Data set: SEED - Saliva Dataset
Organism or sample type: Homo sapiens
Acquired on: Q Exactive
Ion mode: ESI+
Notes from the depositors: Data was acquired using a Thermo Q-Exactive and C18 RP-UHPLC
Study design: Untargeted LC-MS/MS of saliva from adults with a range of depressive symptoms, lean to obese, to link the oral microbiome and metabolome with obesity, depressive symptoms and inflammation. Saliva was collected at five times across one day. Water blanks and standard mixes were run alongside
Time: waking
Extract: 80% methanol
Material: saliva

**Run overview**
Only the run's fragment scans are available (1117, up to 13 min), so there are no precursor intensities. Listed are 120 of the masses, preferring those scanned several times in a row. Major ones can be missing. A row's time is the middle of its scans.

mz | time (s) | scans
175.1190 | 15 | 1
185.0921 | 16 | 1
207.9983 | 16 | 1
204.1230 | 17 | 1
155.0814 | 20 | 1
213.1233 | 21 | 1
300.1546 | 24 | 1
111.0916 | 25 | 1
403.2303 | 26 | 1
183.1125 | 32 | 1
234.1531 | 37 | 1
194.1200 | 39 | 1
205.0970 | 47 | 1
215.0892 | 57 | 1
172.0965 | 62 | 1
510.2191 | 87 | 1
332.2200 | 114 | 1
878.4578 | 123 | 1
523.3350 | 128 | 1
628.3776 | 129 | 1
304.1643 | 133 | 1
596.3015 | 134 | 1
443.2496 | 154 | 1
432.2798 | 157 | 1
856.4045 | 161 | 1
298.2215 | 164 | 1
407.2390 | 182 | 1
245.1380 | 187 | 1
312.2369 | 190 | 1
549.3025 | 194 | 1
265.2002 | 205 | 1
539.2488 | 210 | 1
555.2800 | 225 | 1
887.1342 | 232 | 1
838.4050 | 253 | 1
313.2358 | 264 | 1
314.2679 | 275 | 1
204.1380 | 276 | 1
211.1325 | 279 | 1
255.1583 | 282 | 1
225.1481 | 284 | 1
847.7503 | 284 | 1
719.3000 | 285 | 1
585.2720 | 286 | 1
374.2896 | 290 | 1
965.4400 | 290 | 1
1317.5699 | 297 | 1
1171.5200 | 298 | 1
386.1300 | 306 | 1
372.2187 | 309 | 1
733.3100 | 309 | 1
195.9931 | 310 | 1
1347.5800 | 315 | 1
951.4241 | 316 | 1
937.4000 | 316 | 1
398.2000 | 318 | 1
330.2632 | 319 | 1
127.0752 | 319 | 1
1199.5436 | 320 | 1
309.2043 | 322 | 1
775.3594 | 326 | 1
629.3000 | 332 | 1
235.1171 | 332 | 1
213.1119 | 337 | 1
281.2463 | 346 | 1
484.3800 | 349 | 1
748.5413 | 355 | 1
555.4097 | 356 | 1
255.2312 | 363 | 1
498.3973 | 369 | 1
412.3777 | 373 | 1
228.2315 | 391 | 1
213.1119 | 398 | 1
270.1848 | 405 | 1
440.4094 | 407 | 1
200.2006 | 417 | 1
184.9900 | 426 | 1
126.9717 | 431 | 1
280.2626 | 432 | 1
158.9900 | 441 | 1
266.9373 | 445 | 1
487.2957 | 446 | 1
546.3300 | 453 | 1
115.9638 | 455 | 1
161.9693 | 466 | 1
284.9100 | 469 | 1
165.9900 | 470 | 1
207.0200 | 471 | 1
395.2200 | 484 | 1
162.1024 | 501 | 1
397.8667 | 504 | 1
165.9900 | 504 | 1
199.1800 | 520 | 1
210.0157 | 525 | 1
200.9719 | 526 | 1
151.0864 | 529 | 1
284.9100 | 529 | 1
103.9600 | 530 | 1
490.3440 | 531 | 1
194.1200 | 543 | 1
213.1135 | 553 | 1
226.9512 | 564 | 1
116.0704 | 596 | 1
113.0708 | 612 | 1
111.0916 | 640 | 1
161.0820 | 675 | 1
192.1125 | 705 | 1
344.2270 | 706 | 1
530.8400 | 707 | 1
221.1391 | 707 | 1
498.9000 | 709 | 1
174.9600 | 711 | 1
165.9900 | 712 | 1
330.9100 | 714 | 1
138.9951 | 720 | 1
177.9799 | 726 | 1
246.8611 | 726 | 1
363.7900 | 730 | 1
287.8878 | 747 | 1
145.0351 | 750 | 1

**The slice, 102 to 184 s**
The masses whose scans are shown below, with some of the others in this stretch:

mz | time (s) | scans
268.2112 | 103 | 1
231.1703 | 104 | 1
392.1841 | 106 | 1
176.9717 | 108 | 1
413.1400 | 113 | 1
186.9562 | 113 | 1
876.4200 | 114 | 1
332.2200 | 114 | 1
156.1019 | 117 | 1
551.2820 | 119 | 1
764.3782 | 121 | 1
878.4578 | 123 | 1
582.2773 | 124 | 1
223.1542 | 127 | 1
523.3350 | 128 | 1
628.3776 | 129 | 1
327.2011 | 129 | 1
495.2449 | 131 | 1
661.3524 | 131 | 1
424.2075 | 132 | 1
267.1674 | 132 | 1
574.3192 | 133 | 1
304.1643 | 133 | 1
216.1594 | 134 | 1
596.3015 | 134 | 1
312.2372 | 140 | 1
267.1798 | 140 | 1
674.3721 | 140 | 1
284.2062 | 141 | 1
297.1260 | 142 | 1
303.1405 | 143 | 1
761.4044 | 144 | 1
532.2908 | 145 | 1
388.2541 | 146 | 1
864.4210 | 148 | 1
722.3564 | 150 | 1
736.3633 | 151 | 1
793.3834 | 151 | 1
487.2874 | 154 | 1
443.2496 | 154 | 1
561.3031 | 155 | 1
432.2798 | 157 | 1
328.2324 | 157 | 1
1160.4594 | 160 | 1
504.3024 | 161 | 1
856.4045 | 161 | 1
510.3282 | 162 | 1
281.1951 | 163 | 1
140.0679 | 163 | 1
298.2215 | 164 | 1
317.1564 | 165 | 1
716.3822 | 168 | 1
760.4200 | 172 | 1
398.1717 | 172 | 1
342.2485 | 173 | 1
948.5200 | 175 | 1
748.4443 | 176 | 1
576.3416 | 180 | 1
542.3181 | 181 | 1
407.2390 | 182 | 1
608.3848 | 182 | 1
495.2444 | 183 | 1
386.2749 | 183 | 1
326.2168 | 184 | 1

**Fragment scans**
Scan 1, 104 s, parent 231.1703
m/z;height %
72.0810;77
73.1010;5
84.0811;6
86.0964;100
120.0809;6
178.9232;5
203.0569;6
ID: [M+H]+ of C11H22N2O3; a weak lead is ValylIsoleucine, CCC(C)C(NC(=O)C(N)C(C)C)C(=O)O or something close to it. Likely class: Carboxylic acids and derivatives.

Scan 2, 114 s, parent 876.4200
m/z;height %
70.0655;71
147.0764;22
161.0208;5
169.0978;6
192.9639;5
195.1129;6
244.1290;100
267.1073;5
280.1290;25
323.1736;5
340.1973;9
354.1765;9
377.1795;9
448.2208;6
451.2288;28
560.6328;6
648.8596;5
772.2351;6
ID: Low-mass fragments fit 147.0764 C5H11N2O3+, 70.0655 C4H8N+. Commonly read as 70.0655 (proline immonium), though other structures fit. No confident formula. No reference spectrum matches.

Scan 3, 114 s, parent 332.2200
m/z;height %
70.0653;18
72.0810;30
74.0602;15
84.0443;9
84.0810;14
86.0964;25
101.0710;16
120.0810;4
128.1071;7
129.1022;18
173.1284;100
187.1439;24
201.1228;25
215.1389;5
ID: C15H30N3O5+; most likely C15H29N3O5 as [M+H]+. No structure assigned.
Candidates for C15H29N3O5 [M+H]+, with the chance of each:
20% Thr-Val-Leu, CC(C)CC(NC(=O)C(NC(=O)C(N)C(C)O)C(C)C)C(=O)O
14% Thr-Val-Ile, CCC(C)C(NC(=O)C(NC(=O)C(N)C(C)O)C(C)C)C(=O)O
66% not listed

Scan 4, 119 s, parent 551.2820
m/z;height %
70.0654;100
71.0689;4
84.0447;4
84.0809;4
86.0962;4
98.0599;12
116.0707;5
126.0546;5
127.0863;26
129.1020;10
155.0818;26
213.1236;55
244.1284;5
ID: [2M+Na]+ of C14H20N2O3; a weak lead is Valylphenylalanine, CC(C)C(N)C(=O)NC(Cc1ccccc1)C(=O)O or something close to it. Another ion of the same compound would help confirm this.

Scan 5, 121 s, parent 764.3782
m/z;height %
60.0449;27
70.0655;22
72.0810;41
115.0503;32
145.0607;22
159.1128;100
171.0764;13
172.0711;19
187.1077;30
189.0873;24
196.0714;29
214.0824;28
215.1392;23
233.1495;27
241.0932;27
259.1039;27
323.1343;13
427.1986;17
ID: Low-mass fragments fit 145.0607 C5H9N2O3+, 115.0503 C4H7N2O2+, 72.0810 C4H10N+, 70.0655 C4H8N+, 60.0449 C2H6NO+. Commonly read as 70.0655 (proline immonium), though other structures fit. No confident formula. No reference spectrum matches.

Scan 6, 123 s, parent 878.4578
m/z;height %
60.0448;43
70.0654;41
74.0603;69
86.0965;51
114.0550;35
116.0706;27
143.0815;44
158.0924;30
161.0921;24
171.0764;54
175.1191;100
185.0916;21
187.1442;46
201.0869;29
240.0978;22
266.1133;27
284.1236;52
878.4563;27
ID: Low-mass fragments fit 171.0764 C7H11N2O3+, 143.0815 C6H11N2O2+, 86.0965 C5H12N+, 74.0603 C3H8NO+, 60.0448 C2H6NO+. Commonly read as 86.0965 (leucine or isoleucine immonium), though other structures fit. No confident formula. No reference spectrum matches.

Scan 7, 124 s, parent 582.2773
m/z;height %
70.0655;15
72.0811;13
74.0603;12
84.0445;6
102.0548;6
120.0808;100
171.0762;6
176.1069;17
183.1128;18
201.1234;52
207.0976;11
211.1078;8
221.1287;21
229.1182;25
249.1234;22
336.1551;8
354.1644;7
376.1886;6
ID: Low-mass fragments fit 120.0808 C8H10N+, 84.0445 C4H6NO+, 74.0603 C3H8NO+, 72.0811 C4H10N+, 70.0655 C4H8N+. Commonly read as 120.0808 (phenylalanine immonium), 70.0655 (proline immonium), though other structures fit. No confident formula. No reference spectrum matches.

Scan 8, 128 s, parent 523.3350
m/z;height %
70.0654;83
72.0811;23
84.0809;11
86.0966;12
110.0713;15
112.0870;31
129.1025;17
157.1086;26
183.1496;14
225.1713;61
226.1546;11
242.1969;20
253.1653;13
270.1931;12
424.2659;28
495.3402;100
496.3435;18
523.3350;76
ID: Precursor loses CO to 495.3402. Low-mass fragments fit 129.1025 C6H13N2O+, 86.0966 C5H12N+, 84.0809 C5H10N+, 72.0811 C4H10N+, 70.0654 C4H8N+. Commonly read as 70.0654 (proline immonium), though other structures fit. No confident formula. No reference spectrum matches.

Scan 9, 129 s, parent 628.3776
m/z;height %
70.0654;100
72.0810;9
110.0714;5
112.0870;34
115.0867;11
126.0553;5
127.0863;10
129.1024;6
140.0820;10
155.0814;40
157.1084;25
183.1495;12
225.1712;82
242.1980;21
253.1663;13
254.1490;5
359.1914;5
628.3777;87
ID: Low-mass fragments fit 129.1024 C6H13N2O+, 126.0553 C6H8NO2+, 115.0867 C5H11N2O+, 72.0810 C4H10N+, 70.0654 C4H8N+. Commonly read as 70.0654 (proline immonium), though other structures fit. No confident formula. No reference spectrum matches.

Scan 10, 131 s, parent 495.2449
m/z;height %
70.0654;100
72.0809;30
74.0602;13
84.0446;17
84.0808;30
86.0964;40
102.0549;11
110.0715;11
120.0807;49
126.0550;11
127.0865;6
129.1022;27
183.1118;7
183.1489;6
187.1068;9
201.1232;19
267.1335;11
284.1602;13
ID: C23H35N4O8+; most likely C23H34N4O8 as [M+H]+. No structure assigned. Likely class: Polypeptides. A better scan would help confirm this.

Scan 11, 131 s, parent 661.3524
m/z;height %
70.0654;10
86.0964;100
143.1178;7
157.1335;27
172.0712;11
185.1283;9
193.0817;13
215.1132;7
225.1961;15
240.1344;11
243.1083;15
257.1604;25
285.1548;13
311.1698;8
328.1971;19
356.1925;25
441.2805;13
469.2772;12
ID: Low-mass fragments fit 172.0712 C6H10N3O3+, 86.0964 C5H12N+, 70.0654 C4H8N+. Commonly read as 86.0964 (leucine or isoleucine immonium), though other structures fit. No confident formula. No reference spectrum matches.

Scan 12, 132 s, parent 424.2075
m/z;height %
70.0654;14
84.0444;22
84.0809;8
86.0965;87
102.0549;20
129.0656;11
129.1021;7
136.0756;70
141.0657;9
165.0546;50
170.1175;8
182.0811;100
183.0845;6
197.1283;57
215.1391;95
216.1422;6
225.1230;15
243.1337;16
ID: [M+H]+ of C20H29N3O7; a weak lead is Glu-Leu-Tyr, CC(C)CC(NC(=O)C(N)CCC(=O)O)C(=O)NC(Cc1ccc(O)cc1)C(=O)O or something close to it. Likely class: Polypeptides.
Candidates for C20H29N3O7 [M+H]+, with the chance of each:
8% Glu-Leu-Tyr, CC(C)CC(NC(=O)C(N)CCC(=O)O)C(=O)NC(Cc1ccc(O)cc1)C(=O)O
5% Glu-Ile-Tyr, CCC(C)C(NC(=O)C(N)CCC(=O)O)C(=O)NC(Cc1ccc(O)cc1)C(=O)O
87% not listed

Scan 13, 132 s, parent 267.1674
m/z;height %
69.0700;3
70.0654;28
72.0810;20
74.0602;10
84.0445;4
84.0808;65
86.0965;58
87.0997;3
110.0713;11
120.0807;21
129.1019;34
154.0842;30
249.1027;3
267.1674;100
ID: C12H24N2NaO3+; most likely C12H24N2O3 as [M+Na]+. No structure assigned. Likely class: Carboxylic acids and derivatives.
Candidates for C12H24N2O3 [M+Na]+, with the chance of each:
6% Isoleucylisoleucine, CCC(C)C(N)C(=O)NC(C(=O)O)C(C)CC
4% H-Ile-Leu-OH, CCC(C)C(N)C(=O)NC(CC(C)C)C(=O)O
4% Leucylleucine, CC(C)CC(N)C(=O)NC(CC(C)C)C(=O)O
86% not listed

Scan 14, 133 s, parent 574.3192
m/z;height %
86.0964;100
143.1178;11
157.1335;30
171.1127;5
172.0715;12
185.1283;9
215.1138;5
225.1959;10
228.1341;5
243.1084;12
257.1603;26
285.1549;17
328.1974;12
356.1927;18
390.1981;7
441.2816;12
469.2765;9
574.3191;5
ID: C24H44N7O9+; most likely C24H43N7O9 as [M+H]+. No structure assigned.

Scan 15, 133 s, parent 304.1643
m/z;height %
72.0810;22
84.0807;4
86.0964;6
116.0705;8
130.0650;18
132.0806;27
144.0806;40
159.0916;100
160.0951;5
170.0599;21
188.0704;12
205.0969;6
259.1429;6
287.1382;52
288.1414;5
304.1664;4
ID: Precursor loses NH3 to 287.1382. [M+H]+ of C16H21N3O3; probably tryptophylvaline, CC(C)C(NC(=O)C(N)Cc1c[nH]c2ccccc12)C(=O)O or a near isomer. Likely class: Carboxylic acids and derivatives.

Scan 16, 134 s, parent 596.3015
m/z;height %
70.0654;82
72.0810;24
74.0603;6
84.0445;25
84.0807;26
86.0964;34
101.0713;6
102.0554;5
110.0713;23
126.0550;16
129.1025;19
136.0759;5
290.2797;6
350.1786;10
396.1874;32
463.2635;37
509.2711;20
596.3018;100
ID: Comes out with scan 14, and together they fit one molecule, C24H43N7O9, as [M+H]+ there and [M+Na]+ here. So this ion is probably C24H43N7NaO9+.

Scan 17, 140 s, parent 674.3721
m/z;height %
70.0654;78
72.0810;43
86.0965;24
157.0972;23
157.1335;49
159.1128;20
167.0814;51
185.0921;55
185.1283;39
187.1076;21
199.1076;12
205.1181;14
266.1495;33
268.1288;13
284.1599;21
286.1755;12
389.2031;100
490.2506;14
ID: Low-mass fragments fit 157.0972 C7H13N2O2+, 86.0965 C5H12N+, 72.0810 C4H10N+, 70.0654 C4H8N+. Commonly read as 86.0965 (leucine or isoleucine immonium), 70.0654 (proline immonium), though other structures fit. No confident formula. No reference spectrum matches.

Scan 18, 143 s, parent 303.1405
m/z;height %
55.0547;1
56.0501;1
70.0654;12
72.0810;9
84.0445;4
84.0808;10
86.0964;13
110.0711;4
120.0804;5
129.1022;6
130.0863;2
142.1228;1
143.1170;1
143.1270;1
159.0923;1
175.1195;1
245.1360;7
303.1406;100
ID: Low-mass fragments fit 120.0804 C8H10N+, 86.0964 C5H12N+, 84.0808 C5H10N+, 72.0810 C4H10N+, 70.0654 C4H8N+. Commonly read as 120.0804 (phenylalanine immonium), 86.0964 (leucine or isoleucine immonium), 84.0808 (lysine or pipecolate immonium), though other structures fit. Formula candidates: C10H19N6O5+, score 0.18. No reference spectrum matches.

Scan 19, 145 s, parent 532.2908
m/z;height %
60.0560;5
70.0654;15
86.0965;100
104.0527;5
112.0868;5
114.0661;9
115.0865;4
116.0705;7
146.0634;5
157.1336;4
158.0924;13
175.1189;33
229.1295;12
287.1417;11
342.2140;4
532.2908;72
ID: C22H42N7O6S+; most likely C22H41N7O6S as [M+H]+. No structure assigned.

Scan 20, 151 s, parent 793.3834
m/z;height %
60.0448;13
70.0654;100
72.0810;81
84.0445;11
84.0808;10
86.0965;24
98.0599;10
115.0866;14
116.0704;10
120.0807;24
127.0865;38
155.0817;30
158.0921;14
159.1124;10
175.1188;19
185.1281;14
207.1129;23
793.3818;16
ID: Low-mass fragments fit 120.0807 C8H10N+, 115.0866 C5H11N2O+, 86.0965 C5H12N+, 72.0810 C4H10N+, 70.0654 C4H8N+. Commonly read as 120.0807 (phenylalanine immonium), 86.0965 (leucine or isoleucine immonium), 70.0654 (proline immonium), though other structures fit. No confident formula. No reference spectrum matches.

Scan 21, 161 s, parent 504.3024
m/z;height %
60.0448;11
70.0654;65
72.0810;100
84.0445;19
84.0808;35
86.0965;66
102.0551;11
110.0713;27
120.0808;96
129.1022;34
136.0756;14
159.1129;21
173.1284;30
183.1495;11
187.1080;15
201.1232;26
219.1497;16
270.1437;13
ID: Low-mass fragments fit 120.0808 C8H10N+, 86.0965 C5H12N+, 84.0808 C5H10N+, 72.0810 C4H10N+, 70.0654 C4H8N+. Commonly read as 120.0808 (phenylalanine immonium), 86.0965 (leucine or isoleucine immonium), 84.0808 (lysine or pipecolate immonium), though other structures fit. No confident formula. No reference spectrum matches.

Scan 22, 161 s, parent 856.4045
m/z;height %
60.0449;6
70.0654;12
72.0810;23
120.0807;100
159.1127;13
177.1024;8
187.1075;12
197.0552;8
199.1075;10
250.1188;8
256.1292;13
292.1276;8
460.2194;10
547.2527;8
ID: Low-mass fragments fit 120.0807 C8H10N+, 72.0810 C4H10N+, 70.0654 C4H8N+, 60.0449 C2H6NO+. Commonly read as 120.0807 (phenylalanine immonium), though other structures fit. No confident formula. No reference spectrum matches.

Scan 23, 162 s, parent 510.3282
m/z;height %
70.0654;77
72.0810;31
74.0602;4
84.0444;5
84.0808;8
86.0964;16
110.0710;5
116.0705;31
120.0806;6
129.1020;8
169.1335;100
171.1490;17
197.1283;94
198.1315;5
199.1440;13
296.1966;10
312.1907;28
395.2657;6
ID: [M+H]+ of C25H43N5O6; probably CC(C)C(N)C(=O)NC(C(=O)N1CCCC1C(=O)NC(C(=O)N1CCCC1C(=O)O)C(C)C)C(C)C or a near isomer. Likely class: Polypeptides.

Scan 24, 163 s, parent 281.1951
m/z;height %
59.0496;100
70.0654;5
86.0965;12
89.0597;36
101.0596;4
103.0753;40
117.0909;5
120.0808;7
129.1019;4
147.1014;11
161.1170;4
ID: Low-mass fragments fit 89.0597 C4H9O2+, 86.0965 C5H12N+, 70.0654 C4H8N+, 59.0496 C3H7O+. Commonly read as 89.0597 (polyethylene glycol unit), though other structures fit. No confident formula. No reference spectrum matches.

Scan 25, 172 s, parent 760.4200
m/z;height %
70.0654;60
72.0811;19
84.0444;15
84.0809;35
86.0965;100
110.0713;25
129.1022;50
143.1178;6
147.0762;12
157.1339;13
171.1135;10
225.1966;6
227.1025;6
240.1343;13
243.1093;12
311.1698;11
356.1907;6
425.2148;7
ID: Low-mass fragments fit 86.0965 C5H12N+, 84.0809 C5H10N+, 84.0444 C4H6NO+, 72.0811 C4H10N+, 70.0654 C4H8N+. Commonly read as 86.0965 (leucine or isoleucine immonium), 84.0809 (lysine or pipecolate immonium), 84.0444 (glutamate or glutamine fragment), though other structures fit. No confident formula. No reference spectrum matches.

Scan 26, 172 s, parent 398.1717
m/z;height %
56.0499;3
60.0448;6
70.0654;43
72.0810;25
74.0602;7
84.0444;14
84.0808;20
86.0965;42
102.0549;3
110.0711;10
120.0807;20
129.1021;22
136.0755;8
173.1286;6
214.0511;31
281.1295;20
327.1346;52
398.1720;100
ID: Ion formula probably C16H29N3NaO5S+.

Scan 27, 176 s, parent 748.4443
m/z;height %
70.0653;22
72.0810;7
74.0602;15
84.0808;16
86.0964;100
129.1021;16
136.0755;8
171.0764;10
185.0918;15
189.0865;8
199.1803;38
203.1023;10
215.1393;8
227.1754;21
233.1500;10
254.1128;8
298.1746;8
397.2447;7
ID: Low-mass fragments fit 171.0764 C7H11N2O3+, 86.0964 C5H12N+, 84.0808 C5H10N+, 74.0602 C3H8NO+, 70.0653 C4H8N+. Commonly read as 86.0964 (leucine or isoleucine immonium), 84.0808 (lysine or pipecolate immonium), 70.0653 (proline immonium), though other structures fit. No confident formula. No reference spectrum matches.

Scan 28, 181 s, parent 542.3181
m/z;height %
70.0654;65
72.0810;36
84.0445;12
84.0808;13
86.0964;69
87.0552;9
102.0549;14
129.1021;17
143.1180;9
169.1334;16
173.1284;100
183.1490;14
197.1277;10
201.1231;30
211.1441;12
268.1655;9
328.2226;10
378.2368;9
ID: Low-mass fragments fit 102.0549 C4H8NO2+, 86.0964 C5H12N+, 84.0808 C5H10N+, 72.0810 C4H10N+, 70.0654 C4H8N+. Commonly read as 86.0964 (leucine or isoleucine immonium), 70.0654 (proline immonium), though other structures fit. No confident formula. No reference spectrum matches.

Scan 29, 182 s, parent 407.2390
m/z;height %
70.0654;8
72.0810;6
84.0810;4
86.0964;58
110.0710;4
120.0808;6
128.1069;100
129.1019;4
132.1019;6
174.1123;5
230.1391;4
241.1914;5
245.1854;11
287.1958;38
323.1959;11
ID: Precursor loses C6H10O5 to 245.1854. Low-mass fragments fit 120.0808 C8H10N+, 86.0964 C5H12N+, 72.0810 C4H10N+, 70.0654 C4H8N+. Commonly read as 86.0964 (leucine or isoleucine immonium), though other structures fit. Formula candidates: C18H35N2O8+, score 0.18. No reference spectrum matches.

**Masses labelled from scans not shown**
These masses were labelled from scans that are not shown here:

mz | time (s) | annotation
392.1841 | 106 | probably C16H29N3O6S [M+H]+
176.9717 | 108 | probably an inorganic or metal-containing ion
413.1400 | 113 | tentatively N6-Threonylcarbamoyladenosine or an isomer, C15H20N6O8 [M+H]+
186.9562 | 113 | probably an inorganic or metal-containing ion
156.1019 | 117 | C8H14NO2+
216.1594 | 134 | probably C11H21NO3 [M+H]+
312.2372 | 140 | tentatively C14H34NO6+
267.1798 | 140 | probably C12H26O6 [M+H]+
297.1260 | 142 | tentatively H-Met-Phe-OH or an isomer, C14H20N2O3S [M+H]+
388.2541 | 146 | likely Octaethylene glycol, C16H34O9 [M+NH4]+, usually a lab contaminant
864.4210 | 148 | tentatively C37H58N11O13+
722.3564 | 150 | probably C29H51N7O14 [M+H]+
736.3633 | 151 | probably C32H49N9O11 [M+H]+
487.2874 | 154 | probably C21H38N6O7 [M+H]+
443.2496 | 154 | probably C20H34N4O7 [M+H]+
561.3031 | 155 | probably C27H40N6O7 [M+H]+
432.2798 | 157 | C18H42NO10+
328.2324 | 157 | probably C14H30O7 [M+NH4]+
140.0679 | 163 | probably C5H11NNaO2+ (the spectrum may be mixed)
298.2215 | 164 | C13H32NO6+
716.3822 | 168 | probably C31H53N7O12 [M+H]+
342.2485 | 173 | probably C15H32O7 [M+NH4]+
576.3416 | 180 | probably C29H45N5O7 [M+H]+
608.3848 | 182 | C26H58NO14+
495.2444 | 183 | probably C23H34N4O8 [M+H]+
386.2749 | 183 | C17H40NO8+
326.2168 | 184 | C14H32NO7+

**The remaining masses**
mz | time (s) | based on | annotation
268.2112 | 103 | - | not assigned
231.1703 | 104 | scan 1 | tentatively ValylIsoleucine or an isomer, C11H22N2O3 [M+H]+
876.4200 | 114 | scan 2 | not assigned
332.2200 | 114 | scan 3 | probably C15H29N3O5 [M+H]+
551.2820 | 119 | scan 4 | tentatively Valylphenylalanine or an isomer, C14H20N2O3 [2M+Na]+
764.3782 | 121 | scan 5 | not assigned
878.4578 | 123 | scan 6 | not assigned
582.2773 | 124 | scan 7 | not assigned
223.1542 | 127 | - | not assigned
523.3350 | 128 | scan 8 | not assigned
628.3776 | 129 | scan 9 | not assigned
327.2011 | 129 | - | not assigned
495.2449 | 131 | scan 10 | probably C23H34N4O8 [M+H]+
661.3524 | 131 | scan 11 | not assigned
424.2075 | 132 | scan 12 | tentatively Glu-Leu-Tyr or an isomer, C20H29N3O7 [M+H]+
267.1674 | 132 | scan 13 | probably C12H24N2O3 [M+Na]+
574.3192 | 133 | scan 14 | probably C24H43N7O9 [M+H]+
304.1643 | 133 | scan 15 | likely tryptophylvaline or an isomer, C16H21N3O3 [M+H]+
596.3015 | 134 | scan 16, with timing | probably [M+Na]+ of the molecule that gives 574.3192 (C24H43N7O9)
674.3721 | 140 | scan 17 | not assigned
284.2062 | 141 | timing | probably [M+NH4]+ of the molecule that gives 267.1798 (C12H26O6)
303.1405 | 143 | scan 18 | not assigned
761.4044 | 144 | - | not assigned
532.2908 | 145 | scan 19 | probably C22H41N7O6S [M+H]+
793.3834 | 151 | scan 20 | not assigned
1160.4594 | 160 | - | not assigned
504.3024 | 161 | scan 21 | not assigned
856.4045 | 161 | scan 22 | not assigned
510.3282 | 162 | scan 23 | likely CC(C)C(N)C(=O)NC(C(=O)N1CCCC1C(=O)NC(C(=O)N1CCCC1C(=O)O)C(C)C)C(C)C or an isomer, C25H43N5O6 [M+H]+
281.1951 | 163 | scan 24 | not assigned
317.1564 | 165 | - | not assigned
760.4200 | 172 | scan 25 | not assigned
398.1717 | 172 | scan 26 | tentatively C16H29N3NaO5S+
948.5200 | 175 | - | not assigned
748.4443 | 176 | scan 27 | not assigned
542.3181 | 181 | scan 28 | not assigned
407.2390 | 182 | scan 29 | not assigned

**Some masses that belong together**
- At 133 s, 2 masses probably come from one molecule, C24H43N7O9: 574.3192 [M+H]+ and 596.3015 [M+Na]+.
- At 140 s, 2 masses probably come from one molecule, C12H26O6: 267.1798 [M+H]+ and 284.2062 [M+NH4]+.